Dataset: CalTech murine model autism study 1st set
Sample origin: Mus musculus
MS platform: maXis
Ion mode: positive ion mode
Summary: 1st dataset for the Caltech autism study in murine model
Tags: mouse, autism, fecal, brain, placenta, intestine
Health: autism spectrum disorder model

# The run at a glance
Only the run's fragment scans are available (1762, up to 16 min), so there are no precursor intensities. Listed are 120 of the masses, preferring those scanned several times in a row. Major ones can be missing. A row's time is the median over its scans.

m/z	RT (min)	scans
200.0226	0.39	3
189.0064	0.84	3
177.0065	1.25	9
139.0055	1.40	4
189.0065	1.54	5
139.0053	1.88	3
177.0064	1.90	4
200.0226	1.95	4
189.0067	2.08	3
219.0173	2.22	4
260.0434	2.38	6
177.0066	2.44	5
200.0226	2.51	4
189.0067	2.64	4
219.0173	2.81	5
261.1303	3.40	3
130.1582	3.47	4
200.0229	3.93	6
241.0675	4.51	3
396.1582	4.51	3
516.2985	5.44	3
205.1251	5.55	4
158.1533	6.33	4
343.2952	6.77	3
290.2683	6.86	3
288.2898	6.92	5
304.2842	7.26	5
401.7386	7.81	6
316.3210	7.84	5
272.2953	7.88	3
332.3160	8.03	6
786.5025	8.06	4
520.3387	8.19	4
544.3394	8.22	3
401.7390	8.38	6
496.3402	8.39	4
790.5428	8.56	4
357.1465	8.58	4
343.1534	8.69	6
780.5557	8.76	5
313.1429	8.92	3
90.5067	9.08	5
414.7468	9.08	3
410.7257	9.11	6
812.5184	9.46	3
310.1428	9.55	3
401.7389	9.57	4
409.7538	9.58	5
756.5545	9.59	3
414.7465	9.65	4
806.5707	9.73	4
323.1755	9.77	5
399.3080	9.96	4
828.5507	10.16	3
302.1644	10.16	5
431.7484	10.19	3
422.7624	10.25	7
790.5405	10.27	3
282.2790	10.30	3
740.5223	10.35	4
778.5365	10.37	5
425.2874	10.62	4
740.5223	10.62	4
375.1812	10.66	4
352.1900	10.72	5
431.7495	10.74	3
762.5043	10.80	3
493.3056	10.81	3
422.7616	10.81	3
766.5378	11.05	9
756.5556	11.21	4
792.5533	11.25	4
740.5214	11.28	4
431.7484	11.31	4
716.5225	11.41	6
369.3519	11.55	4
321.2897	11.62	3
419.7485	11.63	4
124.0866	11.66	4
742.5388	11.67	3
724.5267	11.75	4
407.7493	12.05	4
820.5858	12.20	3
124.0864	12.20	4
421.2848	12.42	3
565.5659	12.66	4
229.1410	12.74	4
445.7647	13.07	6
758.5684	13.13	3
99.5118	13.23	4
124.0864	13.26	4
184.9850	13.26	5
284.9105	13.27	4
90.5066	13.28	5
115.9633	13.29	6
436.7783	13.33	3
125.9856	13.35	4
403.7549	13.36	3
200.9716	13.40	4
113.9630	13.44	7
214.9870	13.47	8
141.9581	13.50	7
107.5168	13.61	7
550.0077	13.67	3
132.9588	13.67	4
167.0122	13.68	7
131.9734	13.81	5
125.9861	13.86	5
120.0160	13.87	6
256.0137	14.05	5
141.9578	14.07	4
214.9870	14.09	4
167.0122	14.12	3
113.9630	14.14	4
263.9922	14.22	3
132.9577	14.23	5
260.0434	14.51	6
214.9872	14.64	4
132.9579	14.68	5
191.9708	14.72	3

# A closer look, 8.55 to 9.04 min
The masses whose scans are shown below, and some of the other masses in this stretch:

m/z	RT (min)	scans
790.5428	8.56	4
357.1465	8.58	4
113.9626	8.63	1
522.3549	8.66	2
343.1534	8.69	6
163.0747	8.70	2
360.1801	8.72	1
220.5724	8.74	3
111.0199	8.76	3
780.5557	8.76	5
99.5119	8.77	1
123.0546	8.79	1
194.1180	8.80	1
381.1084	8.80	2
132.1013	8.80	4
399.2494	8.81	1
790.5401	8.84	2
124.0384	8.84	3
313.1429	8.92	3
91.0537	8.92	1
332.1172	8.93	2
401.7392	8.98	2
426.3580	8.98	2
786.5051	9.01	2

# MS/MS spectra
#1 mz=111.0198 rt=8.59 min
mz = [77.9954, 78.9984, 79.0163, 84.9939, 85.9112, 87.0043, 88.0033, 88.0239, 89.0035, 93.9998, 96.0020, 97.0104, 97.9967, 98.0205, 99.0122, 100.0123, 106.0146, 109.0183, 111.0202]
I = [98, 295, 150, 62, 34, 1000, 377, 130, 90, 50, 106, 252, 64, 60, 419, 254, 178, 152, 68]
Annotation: Best ion formula, uncertain: C2H8O3P+. A better scan would help confirm this. Some main peaks are unassigned, so the spectrum may be mixed.

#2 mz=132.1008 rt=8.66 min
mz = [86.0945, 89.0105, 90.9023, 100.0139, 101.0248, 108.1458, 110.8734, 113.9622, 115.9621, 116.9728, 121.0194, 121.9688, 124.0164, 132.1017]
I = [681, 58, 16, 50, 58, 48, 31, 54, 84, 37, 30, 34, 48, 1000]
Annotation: Composition C6H14NO2+; not identified further. A better scan would help confirm this.

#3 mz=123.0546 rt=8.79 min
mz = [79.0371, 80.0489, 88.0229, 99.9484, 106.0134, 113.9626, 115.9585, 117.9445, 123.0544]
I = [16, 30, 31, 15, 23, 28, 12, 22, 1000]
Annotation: Ion C6H7N2O+, likely [M+H]+ of C6H6N2O; structure open.

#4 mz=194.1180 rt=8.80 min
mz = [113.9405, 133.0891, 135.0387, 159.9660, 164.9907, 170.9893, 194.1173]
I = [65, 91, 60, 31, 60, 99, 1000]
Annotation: Best ion formula, uncertain: C11H16NO2+. A better scan would help confirm this.

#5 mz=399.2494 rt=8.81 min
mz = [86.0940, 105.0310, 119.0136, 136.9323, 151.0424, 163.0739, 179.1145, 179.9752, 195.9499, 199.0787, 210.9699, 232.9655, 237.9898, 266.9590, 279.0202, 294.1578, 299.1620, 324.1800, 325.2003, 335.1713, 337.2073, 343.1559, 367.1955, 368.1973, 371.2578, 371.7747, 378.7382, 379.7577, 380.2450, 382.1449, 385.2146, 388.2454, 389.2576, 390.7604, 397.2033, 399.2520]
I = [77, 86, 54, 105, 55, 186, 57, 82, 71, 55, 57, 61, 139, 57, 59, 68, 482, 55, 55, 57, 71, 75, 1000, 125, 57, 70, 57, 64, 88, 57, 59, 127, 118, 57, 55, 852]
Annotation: Best ion formula, uncertain: C18H40O7P+. A better scan would help confirm this.

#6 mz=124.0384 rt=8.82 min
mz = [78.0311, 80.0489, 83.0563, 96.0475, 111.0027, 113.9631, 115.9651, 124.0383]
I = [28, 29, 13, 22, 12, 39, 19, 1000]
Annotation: Composition C6H6NO2+; not identified further. A better scan would help confirm this.

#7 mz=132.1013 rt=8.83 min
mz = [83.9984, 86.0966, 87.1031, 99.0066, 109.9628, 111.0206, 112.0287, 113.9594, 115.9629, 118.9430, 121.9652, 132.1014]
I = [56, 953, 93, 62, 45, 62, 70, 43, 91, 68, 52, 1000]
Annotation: [M+H]+ of C6H13NO2; a weak lead is Leucine, CC(C)CC(N)C(=O)O or something close to it. Likely class: Carboxylic acids and derivatives. A better scan would help confirm this.
Annotated peaks: 86.0966 = C5H12N+; 132.1014 = precursor

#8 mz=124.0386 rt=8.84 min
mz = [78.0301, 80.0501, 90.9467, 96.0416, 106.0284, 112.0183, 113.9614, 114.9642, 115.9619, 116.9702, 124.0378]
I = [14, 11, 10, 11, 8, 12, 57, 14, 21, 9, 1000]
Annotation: Composition C6H6NO2+; not identified further. A better scan would help confirm this.

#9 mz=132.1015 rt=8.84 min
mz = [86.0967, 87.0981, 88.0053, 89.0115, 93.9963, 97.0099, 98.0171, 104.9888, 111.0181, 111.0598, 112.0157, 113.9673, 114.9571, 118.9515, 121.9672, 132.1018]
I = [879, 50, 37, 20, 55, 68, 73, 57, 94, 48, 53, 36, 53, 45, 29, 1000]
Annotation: [M+H]+ of C6H13NO2; a weak lead is Leucine, CC(C)CC(N)C(=O)O or something close to it. A better scan would help confirm this.
Annotated peaks: 86.0967 = C5H12N+; 132.1018 = precursor

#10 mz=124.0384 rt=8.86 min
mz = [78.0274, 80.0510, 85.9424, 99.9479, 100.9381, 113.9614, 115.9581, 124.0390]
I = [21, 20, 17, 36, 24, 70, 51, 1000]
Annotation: Composition C6H6NO2+; not identified further. A better scan would help confirm this.

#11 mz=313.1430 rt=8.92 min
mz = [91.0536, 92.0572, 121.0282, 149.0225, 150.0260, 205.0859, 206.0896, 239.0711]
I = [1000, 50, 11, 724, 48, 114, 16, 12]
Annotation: [M+H]+ of C19H20O4; probably Benzyl butyl phthalate, CCCCOC(=O)c1ccccc1C(=O)OCc1ccccc1 or a near isomer.
Annotated peaks: 91.0536 = C7H7+; 149.0225 = C8H5O3+; 205.0859 = C12H13O3+

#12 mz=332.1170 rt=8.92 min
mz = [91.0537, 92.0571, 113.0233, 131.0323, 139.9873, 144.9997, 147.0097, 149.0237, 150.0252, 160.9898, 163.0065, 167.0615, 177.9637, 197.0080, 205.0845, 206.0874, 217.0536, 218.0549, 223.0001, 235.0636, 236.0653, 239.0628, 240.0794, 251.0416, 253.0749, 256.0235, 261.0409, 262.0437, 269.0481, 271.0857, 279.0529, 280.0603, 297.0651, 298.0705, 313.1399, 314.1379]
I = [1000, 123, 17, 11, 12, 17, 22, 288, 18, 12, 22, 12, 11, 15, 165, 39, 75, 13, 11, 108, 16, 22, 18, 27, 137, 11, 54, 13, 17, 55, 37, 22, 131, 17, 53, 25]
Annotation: No confident formula. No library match.

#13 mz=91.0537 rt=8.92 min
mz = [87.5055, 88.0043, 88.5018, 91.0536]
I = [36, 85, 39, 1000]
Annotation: Best ion formula, uncertain: C7H7+. Possibly formed in the source.

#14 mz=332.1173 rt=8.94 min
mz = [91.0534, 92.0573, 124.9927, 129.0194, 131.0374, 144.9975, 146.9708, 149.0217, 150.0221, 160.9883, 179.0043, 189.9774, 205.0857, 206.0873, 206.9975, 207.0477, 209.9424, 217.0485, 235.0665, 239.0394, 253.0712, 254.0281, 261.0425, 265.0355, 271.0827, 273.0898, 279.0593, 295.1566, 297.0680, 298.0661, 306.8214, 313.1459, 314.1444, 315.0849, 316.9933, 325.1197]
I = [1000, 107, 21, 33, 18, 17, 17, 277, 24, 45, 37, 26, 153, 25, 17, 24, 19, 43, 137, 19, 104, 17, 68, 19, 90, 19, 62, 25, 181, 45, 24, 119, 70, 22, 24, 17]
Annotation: No confident formula. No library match.

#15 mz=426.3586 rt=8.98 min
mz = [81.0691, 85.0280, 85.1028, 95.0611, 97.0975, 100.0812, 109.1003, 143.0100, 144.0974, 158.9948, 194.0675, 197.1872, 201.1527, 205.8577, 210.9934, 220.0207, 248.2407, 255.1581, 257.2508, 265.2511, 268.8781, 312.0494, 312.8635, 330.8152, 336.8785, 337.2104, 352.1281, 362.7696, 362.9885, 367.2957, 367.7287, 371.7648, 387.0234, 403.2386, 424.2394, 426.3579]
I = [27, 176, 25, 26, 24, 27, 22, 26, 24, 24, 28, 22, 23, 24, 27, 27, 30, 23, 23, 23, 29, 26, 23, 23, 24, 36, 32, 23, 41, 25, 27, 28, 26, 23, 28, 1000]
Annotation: Composition C25H48NO4+; not identified further. A better scan would help confirm this.

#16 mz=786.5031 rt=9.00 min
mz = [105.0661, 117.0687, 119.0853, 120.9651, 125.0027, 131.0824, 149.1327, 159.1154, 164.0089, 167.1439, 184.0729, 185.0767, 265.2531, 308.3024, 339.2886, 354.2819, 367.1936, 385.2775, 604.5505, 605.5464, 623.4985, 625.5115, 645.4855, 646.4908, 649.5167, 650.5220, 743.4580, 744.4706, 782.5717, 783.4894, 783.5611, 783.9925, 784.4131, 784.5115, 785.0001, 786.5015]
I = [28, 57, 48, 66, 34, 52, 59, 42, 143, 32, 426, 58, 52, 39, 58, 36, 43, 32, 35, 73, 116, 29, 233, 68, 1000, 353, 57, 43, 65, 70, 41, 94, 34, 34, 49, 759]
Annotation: Precursor loses C2H8NO4P to 645.4855. No confident formula. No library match.

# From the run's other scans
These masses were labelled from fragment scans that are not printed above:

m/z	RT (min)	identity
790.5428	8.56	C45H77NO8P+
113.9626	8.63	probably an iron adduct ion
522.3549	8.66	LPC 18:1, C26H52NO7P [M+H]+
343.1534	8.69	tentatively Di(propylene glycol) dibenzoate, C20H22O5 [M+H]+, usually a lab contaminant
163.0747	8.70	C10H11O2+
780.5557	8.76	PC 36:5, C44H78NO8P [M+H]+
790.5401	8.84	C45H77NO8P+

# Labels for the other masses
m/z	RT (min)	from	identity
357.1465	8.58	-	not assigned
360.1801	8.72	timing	probably [M+NH4]+ of the molecule that gives 343.1534 (tentatively Di(propylene glycol) dibenzoate), usually a lab contaminant
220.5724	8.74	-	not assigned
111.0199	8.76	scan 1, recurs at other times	tentatively C2H8O3P+ (the spectrum may be mixed) (perhaps background, or a peak's tail)
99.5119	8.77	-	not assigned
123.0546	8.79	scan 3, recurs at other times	probably C6H6N2O [M+H]+ (perhaps background, or a peak's tail)
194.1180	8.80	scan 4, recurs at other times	tentatively C11H16NO2+ (perhaps background, or a peak's tail)
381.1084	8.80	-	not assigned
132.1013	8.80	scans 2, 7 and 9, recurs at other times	tentatively Leucine or an isomer, C6H13NO2 [M+H]+ (perhaps background, or a peak's tail)
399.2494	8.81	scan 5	tentatively C18H40O7P+
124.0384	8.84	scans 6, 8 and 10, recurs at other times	probably C6H6NO2+ (perhaps background, or a peak's tail)
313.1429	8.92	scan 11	likely Benzyl butyl phthalate or an isomer, C19H20O4 [M+H]+, usually a lab contaminant
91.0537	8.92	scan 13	tentatively C7H7+
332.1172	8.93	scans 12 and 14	not assigned
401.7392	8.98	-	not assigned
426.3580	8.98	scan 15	probably C25H48NO4+
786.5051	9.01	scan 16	not assigned

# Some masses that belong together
- At 8.69 min, 2 masses probably come from one molecule, tentatively Di(propylene glycol) dibenzoate (C20H22O5), usually a lab contaminant: 343.1534 [M+H]+ and 360.1801 [M+NH4]+.